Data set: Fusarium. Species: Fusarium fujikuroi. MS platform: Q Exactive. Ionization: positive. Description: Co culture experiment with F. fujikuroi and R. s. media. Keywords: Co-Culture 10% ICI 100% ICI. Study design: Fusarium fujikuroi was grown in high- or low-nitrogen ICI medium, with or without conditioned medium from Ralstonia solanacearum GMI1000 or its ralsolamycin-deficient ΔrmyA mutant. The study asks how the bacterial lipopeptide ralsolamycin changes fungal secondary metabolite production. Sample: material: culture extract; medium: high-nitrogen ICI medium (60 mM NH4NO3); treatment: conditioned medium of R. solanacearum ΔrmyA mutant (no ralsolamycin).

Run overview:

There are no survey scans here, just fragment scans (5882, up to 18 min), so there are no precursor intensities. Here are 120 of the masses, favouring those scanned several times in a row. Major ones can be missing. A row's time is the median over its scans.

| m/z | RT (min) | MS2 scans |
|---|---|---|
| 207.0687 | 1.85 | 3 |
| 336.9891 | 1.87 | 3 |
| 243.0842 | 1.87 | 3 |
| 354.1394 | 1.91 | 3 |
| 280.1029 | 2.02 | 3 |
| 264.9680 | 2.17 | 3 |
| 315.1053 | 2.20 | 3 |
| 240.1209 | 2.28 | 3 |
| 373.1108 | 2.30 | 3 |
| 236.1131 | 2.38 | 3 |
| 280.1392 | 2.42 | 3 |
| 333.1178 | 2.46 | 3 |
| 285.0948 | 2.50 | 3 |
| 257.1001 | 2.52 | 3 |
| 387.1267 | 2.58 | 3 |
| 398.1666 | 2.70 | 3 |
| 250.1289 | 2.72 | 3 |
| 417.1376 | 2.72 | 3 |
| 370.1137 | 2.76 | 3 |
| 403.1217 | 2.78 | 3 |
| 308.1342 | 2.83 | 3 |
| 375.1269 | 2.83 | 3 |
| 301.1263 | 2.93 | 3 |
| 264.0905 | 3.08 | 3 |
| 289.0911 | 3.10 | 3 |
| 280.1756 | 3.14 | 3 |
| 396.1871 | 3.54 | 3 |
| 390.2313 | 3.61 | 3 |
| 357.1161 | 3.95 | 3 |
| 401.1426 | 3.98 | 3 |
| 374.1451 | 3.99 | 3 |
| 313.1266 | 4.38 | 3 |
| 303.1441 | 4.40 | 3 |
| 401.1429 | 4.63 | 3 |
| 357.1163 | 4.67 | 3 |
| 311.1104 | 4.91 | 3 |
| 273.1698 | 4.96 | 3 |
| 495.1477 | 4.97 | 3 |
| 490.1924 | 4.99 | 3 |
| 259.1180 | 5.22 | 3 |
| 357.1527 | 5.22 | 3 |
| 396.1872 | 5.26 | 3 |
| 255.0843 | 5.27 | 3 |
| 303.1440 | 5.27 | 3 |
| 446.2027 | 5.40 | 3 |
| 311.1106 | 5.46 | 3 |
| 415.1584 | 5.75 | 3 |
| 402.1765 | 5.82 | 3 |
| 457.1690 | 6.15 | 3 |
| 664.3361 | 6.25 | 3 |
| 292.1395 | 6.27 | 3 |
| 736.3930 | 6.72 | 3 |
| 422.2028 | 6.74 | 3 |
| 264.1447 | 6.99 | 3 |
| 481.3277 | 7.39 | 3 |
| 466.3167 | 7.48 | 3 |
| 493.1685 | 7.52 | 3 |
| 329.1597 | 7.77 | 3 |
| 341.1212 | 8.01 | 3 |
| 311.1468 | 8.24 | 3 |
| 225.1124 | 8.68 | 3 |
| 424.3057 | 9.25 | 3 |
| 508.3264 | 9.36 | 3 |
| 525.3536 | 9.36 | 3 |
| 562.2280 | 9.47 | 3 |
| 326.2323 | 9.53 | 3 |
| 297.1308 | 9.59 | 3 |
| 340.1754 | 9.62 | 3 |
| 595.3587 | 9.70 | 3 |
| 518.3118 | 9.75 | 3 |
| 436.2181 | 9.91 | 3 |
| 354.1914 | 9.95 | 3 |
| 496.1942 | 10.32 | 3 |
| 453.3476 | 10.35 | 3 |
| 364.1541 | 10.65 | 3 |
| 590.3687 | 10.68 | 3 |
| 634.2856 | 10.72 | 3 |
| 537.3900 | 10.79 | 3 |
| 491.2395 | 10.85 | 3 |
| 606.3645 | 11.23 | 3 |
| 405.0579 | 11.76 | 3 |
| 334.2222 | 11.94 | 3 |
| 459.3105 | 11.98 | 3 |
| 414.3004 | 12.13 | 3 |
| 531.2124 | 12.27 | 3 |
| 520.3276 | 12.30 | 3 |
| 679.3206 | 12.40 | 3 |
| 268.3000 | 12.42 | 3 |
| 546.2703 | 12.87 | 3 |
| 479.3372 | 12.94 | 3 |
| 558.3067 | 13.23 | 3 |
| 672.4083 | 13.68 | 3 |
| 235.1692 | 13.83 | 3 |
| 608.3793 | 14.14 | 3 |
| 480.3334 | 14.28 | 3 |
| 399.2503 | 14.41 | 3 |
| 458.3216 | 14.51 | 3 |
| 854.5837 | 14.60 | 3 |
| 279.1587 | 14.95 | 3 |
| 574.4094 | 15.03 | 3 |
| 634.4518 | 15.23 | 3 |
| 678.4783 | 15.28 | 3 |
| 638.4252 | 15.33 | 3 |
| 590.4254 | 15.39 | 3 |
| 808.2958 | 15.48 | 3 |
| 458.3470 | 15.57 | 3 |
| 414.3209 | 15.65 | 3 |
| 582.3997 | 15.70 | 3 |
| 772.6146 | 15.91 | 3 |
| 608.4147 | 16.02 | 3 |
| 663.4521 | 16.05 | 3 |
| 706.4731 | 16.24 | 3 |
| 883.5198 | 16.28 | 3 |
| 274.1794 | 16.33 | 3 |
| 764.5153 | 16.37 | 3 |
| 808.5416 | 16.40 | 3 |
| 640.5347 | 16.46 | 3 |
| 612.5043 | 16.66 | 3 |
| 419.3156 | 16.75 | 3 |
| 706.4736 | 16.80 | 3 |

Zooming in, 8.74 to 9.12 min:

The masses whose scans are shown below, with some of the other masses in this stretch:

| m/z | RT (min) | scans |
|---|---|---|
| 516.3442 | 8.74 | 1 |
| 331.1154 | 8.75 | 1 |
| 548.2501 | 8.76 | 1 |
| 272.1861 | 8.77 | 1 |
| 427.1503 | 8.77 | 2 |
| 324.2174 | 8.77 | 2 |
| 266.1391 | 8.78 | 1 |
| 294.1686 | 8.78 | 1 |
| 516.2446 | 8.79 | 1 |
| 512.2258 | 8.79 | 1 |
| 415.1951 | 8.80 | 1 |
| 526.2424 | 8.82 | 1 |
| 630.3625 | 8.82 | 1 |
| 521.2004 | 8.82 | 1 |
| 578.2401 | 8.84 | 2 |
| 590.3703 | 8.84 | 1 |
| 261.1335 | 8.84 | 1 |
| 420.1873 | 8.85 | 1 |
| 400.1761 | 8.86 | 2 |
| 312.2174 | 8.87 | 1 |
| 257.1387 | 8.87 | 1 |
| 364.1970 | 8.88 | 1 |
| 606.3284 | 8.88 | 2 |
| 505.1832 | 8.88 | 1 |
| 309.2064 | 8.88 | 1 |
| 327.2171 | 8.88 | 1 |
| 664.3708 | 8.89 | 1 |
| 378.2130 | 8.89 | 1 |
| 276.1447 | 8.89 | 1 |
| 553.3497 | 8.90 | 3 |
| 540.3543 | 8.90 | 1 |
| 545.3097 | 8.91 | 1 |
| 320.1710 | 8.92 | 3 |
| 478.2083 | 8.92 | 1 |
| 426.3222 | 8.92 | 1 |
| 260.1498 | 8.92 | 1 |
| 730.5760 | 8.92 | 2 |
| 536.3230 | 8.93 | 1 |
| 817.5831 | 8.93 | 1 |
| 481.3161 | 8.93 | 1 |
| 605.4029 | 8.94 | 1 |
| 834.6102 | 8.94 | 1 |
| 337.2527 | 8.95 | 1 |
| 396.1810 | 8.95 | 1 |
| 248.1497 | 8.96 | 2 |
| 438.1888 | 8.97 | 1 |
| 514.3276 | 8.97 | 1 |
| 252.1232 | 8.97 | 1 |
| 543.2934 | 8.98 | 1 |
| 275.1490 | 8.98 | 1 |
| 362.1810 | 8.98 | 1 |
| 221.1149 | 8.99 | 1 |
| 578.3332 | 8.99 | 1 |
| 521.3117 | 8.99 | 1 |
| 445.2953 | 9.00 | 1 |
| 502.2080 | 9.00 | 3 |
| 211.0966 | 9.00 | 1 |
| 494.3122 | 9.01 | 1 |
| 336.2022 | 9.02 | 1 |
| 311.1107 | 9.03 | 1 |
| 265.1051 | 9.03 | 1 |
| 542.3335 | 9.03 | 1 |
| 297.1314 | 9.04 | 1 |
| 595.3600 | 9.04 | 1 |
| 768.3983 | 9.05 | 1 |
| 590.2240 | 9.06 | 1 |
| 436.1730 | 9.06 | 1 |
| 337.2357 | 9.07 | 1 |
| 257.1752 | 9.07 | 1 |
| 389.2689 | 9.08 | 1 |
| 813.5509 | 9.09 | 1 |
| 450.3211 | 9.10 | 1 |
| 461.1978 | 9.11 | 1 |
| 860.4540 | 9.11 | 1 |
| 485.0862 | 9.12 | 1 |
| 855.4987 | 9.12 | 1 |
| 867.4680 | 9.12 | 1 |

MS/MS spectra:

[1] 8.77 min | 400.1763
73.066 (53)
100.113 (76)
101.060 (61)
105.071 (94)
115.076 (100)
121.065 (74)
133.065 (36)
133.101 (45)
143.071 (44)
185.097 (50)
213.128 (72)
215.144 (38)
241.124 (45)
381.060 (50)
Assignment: Ion C22H26NO6+, likely [M+H]+ of C22H25NO6; structure open. A better scan would help confirm this. Confidence 0.74.
Annotated peaks: 73.066: C4H9O+ | 100.113: C6H14N+ | 101.060: C5H9O2+ | 105.071: C8H9+ | 115.076: C6H11O2+ | 121.065: C8H9O+ | 133.065: C9H9O+ | 133.101: C10H13+ | 185.097: C13H13O+ | 213.128: C15H17O+ | 215.144: C15H19O+ | 241.124: C16H17O2+

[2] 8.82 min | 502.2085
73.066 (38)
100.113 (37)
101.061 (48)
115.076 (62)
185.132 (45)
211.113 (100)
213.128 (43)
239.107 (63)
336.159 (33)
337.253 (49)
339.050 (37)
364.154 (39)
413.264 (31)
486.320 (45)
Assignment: Ion C26H32NO9+, likely [M+H]+ of C26H31NO9; structure open. A better scan would help confirm this. Confidence 0.85.
Annotated peaks: 73.066: C4H9O+ | 100.113: C6H14N+ | 101.061: C5H9O2+ | 115.076: C6H11O2+ | 185.132: C14H17+ | 211.113: C15H15O+ | 213.128: C15H17O+ | 239.107: C16H15O2+ | 364.154: C22H22NO4+

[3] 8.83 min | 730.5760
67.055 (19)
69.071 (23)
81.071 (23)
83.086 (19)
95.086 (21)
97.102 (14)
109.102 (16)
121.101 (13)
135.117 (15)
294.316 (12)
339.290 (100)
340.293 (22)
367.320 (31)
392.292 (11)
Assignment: Composition C41H81NO7P+; not identified further. Confidence 1.00. Likely class: Glycerophospholipids.
Annotated peaks: 67.055: C5H7+ | 69.071: C5H9+ | 81.071: C6H9+ | 83.086: C6H11+ | 95.086: C7H11+ | 97.102: C7H13+ | 109.102: C8H13+ | 121.101: C9H13+ | 135.117: C10H15+ | 294.316: C20H40N+ | 339.290: C21H39O3+ | 367.320: C23H43O3+ | 392.292: C20H43NO4P+

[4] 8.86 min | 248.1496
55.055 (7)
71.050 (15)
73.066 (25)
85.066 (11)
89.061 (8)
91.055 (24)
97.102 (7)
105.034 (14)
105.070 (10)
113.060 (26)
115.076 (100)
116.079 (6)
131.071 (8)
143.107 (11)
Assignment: Ion C11H22NO5+, likely [M+NH4]+ of C11H18O5; structure open. Confidence 0.84.
Annotated peaks: 55.055: C4H7+ | 71.050: C4H7O+ | 73.066: C4H9O+ | 85.066: C5H9O+ | 89.061: C4H9O2+ | 91.055: C7H7+ | 97.102: C7H13+ | 105.034: C7H5O+ | 105.070: C8H9+ | 113.060: C6H9O2+ | 115.076: C6H11O2+ | 131.071: C6H11O3+ | 143.107: C8H15O2+

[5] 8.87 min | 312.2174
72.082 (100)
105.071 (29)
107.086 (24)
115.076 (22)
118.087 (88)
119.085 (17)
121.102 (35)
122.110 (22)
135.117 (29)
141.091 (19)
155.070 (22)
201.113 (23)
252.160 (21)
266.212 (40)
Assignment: Ion C17H30NO4+, likely [M+H]+ of C17H29NO4; structure open. Confidence 0.83.
Annotated peaks: 72.082: C4H10N+ | 105.071: C8H9+ | 107.086: C8H11+ | 115.076: C6H11O2+ | 118.087: C5H12NO2+ | 119.085: C9H11+ | 121.102: C9H13+ | 135.117: C10H15+ | 141.091: C8H13O2+ | 155.070: C8H11O3+ | 201.113: C10H17O4+ | 252.160: C14H22NO3+ loss of C3H8O | 266.212: C16H28NO2+ loss of CH2O2
Ranked candidates for C17H29NO4 [M+H]+: CCCCCC1C(=O)CCC1CC(=O)NC(C(=O)O)C(C)C (in silico), p=17% | not listed, p=83%

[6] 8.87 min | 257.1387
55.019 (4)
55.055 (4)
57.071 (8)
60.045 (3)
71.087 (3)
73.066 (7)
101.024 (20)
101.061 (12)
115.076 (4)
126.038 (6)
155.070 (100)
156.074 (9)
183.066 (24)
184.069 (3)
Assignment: Tentative composition C13H21O5+. This spectrum alone may not be enough to confirm it. Confidence 0.55.
Annotated peaks: 57.071: C4H9+ | 73.066: C4H9O+ | 101.024: C4H5O3+ | 101.061: C5H9O2+ | 115.076: C6H11O2+ | 155.070: C8H11O3+ | 183.066: C9H11O4+ loss of C4H10O

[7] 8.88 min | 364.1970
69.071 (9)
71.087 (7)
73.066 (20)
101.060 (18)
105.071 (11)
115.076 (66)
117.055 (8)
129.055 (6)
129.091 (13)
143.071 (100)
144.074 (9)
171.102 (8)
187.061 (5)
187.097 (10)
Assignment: Ion C16H30NO8+, likely [M+NH4]+ of C16H26O8; structure open. Confidence 0.78.
Annotated peaks: 69.071: C5H9+ | 71.087: C5H11+ | 73.066: C4H9O+ | 101.060: C5H9O2+ | 105.071: C8H9+ | 115.076: C6H11O2+ | 117.055: C5H9O3+ | 129.055: C6H9O3+ | 129.091: C7H13O2+ | 171.102: C9H15O3+ | 187.061: C8H11O5+ | 187.097: C9H15O4+

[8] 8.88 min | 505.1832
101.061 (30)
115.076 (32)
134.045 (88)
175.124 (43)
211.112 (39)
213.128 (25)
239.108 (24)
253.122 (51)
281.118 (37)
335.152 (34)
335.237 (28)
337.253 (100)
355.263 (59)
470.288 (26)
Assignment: Small ions: 101.061 C5H9O2+. No formula scored well. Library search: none.

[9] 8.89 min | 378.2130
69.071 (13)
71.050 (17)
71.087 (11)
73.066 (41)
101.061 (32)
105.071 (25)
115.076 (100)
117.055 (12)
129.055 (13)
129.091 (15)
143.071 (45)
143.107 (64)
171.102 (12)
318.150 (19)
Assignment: Ion C17H32NO8+, likely [M+NH4]+ of C17H28O8; structure open. Confidence 0.93.
Annotated peaks: 69.071: C5H9+ | 71.050: C4H7O+ | 71.087: C5H11+ | 73.066: C4H9O+ | 101.061: C5H9O2+ | 105.071: C8H9+ | 115.076: C6H11O2+ | 117.055: C5H9O3+ | 129.055: C6H9O3+ | 129.091: C7H13O2+ | 143.107: C8H15O2+ | 171.102: C9H15O3+

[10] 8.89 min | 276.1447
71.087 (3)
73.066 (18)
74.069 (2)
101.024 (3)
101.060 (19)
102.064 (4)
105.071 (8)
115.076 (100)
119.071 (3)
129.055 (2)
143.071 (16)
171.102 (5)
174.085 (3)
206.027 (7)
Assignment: Ion C12H22NO6+, likely [M+NH4]+ of C12H18O6; structure open. A better scan would help confirm this. Confidence 0.77.
Annotated peaks: 73.066: C4H9O+ | 101.060: C5H9O2+ | 105.071: C8H9+ | 115.076: C6H11O2+ | 171.102: C9H15O3+

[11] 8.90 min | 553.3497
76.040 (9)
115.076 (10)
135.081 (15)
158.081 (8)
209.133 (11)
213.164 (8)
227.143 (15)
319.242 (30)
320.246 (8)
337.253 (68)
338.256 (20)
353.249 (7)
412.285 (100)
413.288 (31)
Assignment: Tentative composition C29H49N2O8+. Confidence 0.56.
Annotated peaks: 76.040: C2H6NO2+ | 115.076: C6H11O2+ | 135.081: C9H11O+ | 158.081: C7H12NO3+ | 209.133: C16H17+ | 213.164: C16H21+ | 227.143: C16H19O+ | 412.285: C26H38NO3+

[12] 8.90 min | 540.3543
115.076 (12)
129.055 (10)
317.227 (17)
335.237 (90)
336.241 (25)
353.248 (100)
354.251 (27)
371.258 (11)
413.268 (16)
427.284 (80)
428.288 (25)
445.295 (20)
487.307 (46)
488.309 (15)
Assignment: No formula scored well. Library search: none.

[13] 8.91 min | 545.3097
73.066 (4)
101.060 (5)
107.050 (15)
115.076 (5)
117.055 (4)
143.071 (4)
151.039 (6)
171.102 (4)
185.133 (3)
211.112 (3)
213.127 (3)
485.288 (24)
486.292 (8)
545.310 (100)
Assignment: Small ions: 117.055 C5H9O3+, 73.066 C4H9O+. No formula scored well. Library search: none.

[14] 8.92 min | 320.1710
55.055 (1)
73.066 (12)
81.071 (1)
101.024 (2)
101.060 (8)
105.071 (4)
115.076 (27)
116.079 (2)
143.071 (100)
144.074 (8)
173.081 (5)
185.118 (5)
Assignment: Ion C14H26NO7+, likely [M+NH4]+ of C14H22O7; structure open. Confidence 0.85.
Annotated peaks: 73.066: C4H9O+ | 101.060: C5H9O2+ | 105.071: C8H9+ | 115.076: C6H11O2+ | 173.081: C8H13O4+ | 185.118: C10H17O3+

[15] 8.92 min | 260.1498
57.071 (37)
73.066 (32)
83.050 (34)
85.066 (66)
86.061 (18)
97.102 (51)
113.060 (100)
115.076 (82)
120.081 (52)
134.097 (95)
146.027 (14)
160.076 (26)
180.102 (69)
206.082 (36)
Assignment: Composition C12H22NO5+; not identified further. Confidence 0.92.
Annotated peaks: 57.071: C4H9+ | 73.066: C4H9O+ | 83.050: C5H7O+ | 85.066: C5H9O+ | 97.102: C7H13+ | 113.060: C6H9O2+ | 115.076: C6H11O2+ | 160.076: C10H10NO+ | 180.102: C10H14NO2+

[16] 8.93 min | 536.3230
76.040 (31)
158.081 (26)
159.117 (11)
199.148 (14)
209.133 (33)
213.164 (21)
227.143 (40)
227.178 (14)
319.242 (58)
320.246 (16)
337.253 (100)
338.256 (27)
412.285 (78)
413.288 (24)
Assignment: Small ions: 159.117 C12H15+, 76.040 C2H6NO2+. No formula scored well. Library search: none.

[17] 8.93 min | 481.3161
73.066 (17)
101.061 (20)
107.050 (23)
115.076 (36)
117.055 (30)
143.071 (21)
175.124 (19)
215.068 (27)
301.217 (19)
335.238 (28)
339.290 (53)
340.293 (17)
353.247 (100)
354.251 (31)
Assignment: Ion C27H45O7+, likely [M+H]+ of C27H44O7; structure open. Confidence 0.91. Likely class: Steroids and steroid derivatives.
Annotated peaks: 73.066: C4H9O+ | 101.061: C5H9O2+ | 107.050: C7H7O+ | 115.076: C6H11O2+ | 117.055: C5H9O3+ | 301.217: C20H29O2+ | 335.238: C24H31O+ | 339.290: C21H39O3+ | 353.247: C24H33O2+

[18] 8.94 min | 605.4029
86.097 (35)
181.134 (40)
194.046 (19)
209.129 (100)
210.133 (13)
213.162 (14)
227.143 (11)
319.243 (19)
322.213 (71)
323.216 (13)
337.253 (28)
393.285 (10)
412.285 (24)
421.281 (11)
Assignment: Small ions: 86.097 C5H12N+. No formula scored well. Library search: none.

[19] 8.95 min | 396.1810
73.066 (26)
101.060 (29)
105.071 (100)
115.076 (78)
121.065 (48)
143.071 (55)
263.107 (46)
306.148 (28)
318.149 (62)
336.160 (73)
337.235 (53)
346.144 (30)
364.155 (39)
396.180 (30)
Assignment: Composition C23H26NO5+; not identified further. Confidence 1.00.
Annotated peaks: 73.066: C4H9O+ | 101.060: C5H9O2+ | 105.071: C8H9+ | 115.076: C6H11O2+ | 121.065: C8H9O+ | 263.107: C18H15O2+ | 318.149: C21H20NO2+ loss of C2H6O3 | 336.160: C21H22NO3+ loss of C2H4O2 | 346.144: C22H20NO3+ | 364.155: C22H22NO4+ loss of CH4O | 396.180: C23H26NO5+ precursor

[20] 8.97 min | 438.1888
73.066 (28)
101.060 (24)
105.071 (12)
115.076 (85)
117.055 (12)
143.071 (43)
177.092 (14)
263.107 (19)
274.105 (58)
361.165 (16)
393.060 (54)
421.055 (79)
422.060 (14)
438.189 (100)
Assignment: Ion C23H29NNaO6+, likely [M+Na]+ of C23H29NO6; structure open. Confidence 0.91.
Annotated peaks: 73.066: C4H9O+ | 101.060: C5H9O2+ | 105.071: C8H9+ | 115.076: C6H11O2+ | 117.055: C5H9O3+ | 177.092: C11H13O2+ | 263.107: C18H15O2+ | 274.105: C13H17NNaO4+ | 438.189: C23H29NNaO6+ precursor

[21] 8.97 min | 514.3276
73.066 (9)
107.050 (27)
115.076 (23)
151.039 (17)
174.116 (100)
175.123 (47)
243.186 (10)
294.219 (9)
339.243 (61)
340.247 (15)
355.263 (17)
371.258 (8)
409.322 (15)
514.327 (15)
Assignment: Small ions: 73.066 C4H9O+. Formula candidates: C29H44N3O5+ 0.13. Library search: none.

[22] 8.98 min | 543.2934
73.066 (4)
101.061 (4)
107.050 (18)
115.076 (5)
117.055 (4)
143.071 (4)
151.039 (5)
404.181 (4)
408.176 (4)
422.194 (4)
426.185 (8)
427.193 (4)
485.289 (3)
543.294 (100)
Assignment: Ion C29H44NaO8+, likely [M+Na]+ of C29H44O8; structure open. Confidence 0.82. Likely class: Benzene and substituted derivatives. This ion alone may not settle the call.
Annotated peaks: 73.066: C4H9O+ | 101.061: C5H9O2+ | 107.050: C7H7O+ | 115.076: C6H11O2+ | 117.055: C5H9O3+ | 151.039: C8H7O3+ | 404.181: C20H29NaO7+• | 408.176: C19H29NaO8+• | 543.294: C29H44NaO8+ precursor

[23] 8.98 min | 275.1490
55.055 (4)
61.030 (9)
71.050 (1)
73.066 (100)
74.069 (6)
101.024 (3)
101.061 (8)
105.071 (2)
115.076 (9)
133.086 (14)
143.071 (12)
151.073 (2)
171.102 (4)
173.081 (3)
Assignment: Tentative composition C13H23O6+. Confidence 0.63.
Annotated peaks: 55.055: C4H7+ | 61.030: C2H5O2+ | 73.066: C4H9O+ | 101.061: C5H9O2+ | 115.076: C6H11O2+ | 133.086: C6H13O3+

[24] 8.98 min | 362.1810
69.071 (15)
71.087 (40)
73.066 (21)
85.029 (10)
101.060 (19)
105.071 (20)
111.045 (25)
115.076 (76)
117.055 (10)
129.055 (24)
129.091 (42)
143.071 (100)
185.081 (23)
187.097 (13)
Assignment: Ion C16H28NO8+, likely [M+NH4]+ of C16H24O8; structure open. A better scan would help confirm this. Confidence 0.86.
Annotated peaks: 69.071: C5H9+ | 71.087: C5H11+ | 73.066: C4H9O+ | 85.029: C4H5O2+ | 101.060: C5H9O2+ | 105.071: C8H9+ | 111.045: C6H7O2+ | 115.076: C6H11O2+ | 117.055: C5H9O3+ | 129.055: C6H9O3+ | 129.091: C7H13O2+ | 185.081: C9H13O4+ | 187.097: C9H15O4+

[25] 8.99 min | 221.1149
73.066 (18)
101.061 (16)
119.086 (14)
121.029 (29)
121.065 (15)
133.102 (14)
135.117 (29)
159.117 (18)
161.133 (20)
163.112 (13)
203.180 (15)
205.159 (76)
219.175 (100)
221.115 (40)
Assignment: Tentative composition C11H18NaO3+. This spectrum alone may not be enough to confirm it.

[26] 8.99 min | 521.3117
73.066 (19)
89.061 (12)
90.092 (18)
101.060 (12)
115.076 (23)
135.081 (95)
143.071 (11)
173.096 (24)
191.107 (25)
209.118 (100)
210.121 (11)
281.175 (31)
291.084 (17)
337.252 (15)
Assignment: Comes out with scan 22, and the two masses fit one molecule, C29H44O8, as [M+Na]+ there and [M+H]+ here. That would make the ion C29H45O8+.
Annotated peaks: 73.066: C4H9O+ | 101.060: C5H9O2+ | 115.076: C6H11O2+ | 135.081: C9H11O+ | 173.096: C12H13O+ | 191.107: C12H15O2+ | 209.118: C12H17O3+ | 281.175: C16H25O4+ | 337.252: C24H33O+

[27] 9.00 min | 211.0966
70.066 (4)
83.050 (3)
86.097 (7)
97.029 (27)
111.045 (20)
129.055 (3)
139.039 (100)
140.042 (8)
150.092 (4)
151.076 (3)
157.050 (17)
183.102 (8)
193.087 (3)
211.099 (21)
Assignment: Composition C11H15O4+; not identified further. Confidence 1.00.
Annotated peaks: 97.029: C5H5O2+ | 111.045: C6H7O2+ | 139.039: C7H7O3+ loss of C4H8O | 157.050: C7H9O4+ loss of C4H6 | 183.102: C10H15O3+ loss of CO | 211.099: C11H15O4+ precursor

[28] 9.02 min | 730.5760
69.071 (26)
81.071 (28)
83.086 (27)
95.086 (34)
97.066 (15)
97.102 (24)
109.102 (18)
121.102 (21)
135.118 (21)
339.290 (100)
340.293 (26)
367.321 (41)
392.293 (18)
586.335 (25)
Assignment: Composition C41H81NO7P+; not identified further. Confidence 1.00. Likely class: Glycerophospholipids.
Annotated peaks: 69.071: C5H9+ | 81.071: C6H9+ | 83.086: C6H11+ | 95.086: C7H11+ | 97.066: C6H9O+ | 97.102: C7H13+ | 109.102: C8H13+ | 121.102: C9H13+ | 135.118: C10H15+ | 339.290: C21H39O3+ | 367.321: C23H43O3+ | 392.293: C20H43NO4P+

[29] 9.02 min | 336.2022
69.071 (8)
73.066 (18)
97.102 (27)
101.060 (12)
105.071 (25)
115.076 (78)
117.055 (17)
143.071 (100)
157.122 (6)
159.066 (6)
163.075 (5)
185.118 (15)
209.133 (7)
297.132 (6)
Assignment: Tentative composition C15H30NO7+. This spectrum alone may not be enough to confirm it. Confidence 0.54.
Annotated peaks: 69.071: C5H9+ | 73.066: C4H9O+ | 97.102: C7H13+ | 101.060: C5H9O2+ | 105.071: C8H9+ | 115.076: C6H11O2+ | 117.055: C5H9O3+ | 157.122: C9H17O2+ | 159.066: C7H11O4+ | 163.075: C10H11O2+ | 185.118: C10H17O3+

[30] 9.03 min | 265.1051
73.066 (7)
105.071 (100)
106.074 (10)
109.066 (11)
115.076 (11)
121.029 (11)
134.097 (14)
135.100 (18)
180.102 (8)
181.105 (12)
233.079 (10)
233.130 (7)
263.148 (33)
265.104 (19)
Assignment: Small ions: 134.097 C9H12N+, 109.066 C7H9O+, 105.071 C8H9+, 73.066 C4H9O+. No formula scored well. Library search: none.

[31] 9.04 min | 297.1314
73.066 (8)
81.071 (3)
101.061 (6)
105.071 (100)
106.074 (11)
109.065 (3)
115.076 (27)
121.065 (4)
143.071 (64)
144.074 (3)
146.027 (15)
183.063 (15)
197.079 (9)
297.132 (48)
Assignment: Ion C13H22NaO6+, likely [M+Na]+ of C13H22O6; structure open. Confidence 0.94.
Annotated peaks: 73.066: C4H9O+ | 101.061: C5H9O2+ | 105.071: C8H9+ | 115.076: C6H11O2+ | 121.065: C8H9O+ | 183.063: C7H12NaO4+ | 197.079: C8H14NaO4+ | 297.132: C13H22NaO6+ precursor

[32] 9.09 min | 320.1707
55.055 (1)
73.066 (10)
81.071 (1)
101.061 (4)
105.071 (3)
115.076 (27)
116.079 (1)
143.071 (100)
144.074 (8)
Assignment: Ion C14H26NO7+, likely [M+NH4]+ of C14H22O7; structure open. Confidence 0.85.
Annotated peaks: 73.066: C4H9O+ | 101.061: C5H9O2+ | 115.076: C6H11O2+

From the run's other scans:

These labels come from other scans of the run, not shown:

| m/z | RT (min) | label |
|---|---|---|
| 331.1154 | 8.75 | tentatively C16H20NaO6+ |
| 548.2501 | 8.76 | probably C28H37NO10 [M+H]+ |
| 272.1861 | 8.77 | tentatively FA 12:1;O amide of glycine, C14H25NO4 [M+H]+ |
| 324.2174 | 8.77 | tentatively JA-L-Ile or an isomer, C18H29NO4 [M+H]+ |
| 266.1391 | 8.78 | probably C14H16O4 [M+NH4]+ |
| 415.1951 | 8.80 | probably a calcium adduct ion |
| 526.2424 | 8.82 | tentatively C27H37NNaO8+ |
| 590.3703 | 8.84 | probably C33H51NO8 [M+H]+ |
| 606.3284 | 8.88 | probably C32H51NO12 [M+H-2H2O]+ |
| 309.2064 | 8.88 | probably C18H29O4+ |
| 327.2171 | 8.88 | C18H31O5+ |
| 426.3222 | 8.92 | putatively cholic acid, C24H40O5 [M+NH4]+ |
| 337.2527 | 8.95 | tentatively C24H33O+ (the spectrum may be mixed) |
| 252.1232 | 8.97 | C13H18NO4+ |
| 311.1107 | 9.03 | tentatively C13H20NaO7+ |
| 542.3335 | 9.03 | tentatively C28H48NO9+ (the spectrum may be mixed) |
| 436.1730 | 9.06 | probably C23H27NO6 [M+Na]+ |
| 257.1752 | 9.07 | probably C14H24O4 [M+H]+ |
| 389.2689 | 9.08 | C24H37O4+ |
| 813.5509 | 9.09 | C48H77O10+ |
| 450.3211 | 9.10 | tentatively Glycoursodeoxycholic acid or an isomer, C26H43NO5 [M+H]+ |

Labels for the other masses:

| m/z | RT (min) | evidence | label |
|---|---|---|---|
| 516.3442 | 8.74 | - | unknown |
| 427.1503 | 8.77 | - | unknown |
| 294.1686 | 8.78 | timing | probably [M+Na]+ of the molecule that gives 272.1861 (tentatively FA 12:1;O amide of glycine) |
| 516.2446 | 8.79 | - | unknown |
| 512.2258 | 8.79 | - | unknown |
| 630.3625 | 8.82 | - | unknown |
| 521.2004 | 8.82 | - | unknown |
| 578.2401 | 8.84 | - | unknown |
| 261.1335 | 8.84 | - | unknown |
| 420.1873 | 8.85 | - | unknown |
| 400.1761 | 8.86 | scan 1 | probably C22H25NO6 [M+H]+ |
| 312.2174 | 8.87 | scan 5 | probably C17H29NO4 [M+H]+ |
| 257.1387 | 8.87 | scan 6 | tentatively C13H21O5+ |
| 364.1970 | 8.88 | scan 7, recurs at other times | probably C16H26O8 [M+NH4]+ (perhaps background, or a peak's tail) |
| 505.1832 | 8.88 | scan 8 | unknown |
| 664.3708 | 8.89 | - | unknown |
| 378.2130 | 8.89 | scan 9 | probably C17H28O8 [M+NH4]+ |
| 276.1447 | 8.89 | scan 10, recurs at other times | probably C12H18O6 [M+NH4]+ (perhaps background, or a peak's tail) |
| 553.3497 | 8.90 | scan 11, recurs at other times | tentatively C29H49N2O8+ (perhaps background, or a peak's tail) |
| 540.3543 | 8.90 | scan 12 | unknown |
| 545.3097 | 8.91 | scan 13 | unknown |
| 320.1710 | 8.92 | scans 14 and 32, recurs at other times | probably C14H22O7 [M+NH4]+ (perhaps background, or a peak's tail) |
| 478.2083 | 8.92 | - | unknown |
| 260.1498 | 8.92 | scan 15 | C12H22NO5+ |
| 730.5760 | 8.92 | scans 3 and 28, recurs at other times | C41H81NO7P+ (perhaps background, or a peak's tail) |
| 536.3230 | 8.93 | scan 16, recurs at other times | unknown (perhaps background, or a peak's tail) |
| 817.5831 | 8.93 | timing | probably [2M+H]+ of the molecule that gives 426.3222 (putatively cholic acid) |
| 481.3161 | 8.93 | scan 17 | probably C27H44O7 [M+H]+ |
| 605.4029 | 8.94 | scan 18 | unknown |
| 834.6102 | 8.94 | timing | probably [2M+NH4]+ of the molecule that gives 426.3222 (putatively cholic acid) |
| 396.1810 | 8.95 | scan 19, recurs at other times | C23H26NO5+ (perhaps background, or a peak's tail) |
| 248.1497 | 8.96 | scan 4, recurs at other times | probably C11H18O5 [M+NH4]+ (perhaps background, or a peak's tail) |
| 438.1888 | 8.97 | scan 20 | probably C23H29NO6 [M+Na]+ |
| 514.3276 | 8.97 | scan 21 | unknown |
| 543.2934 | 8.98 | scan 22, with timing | probably [M+Na]+ of the molecule that gives 521.3117 (C29H44O8) |
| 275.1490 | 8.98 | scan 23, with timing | probably [M+H]+ of the molecule that gives 297.1314 (C13H22O6) |
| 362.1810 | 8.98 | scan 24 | probably C16H24O8 [M+NH4]+ |
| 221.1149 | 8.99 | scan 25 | tentatively C11H18NaO3+ |
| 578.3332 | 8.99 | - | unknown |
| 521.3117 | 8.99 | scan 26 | probably C29H44O8 [M+H]+ |
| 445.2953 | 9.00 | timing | probably [M+H-2H2O]+ of the molecule that gives 481.3161 (C27H44O7) |
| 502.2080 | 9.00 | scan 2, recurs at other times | probably C26H31NO9 [M+H]+ (perhaps background, or a peak's tail) |
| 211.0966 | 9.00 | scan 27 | C11H15O4+ |
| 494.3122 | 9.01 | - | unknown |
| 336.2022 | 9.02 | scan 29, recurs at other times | tentatively C15H30NO7+ (perhaps background, or a peak's tail) |
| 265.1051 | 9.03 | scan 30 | unknown |
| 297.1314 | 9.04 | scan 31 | probably C13H22O6 [M+Na]+ |
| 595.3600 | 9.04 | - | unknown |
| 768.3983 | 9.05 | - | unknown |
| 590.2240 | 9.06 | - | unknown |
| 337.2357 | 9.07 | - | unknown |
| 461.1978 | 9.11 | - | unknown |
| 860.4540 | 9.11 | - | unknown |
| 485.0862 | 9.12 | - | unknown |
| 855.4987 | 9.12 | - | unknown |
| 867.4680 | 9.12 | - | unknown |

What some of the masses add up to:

- At 8.77 min, 2 masses probably come from one molecule, tentatively FA 12:1;O amide of glycine (C14H25NO4): 272.1861 [M+H]+ and 294.1686 [M+Na]+.
- At 8.92 min, 3 masses probably come from one molecule, putatively cholic acid (C24H40O5): 426.3222 [M+NH4]+, 817.5831 [2M+H]+ and 834.6102 [2M+NH4]+.
- At 8.93 min, 2 masses probably come from one molecule, C27H44O7: 481.3161 [M+H]+ and 445.2953 [M+H-2H2O]+.
- At 8.99 min, 2 masses probably come from one molecule, C29H44O8: 521.3117 [M+H]+ and 543.2934 [M+Na]+.
- At 9.04 min, 2 masses probably come from one molecule, C13H22O6: 297.1314 [M+Na]+ and 275.1490 [M+H]+.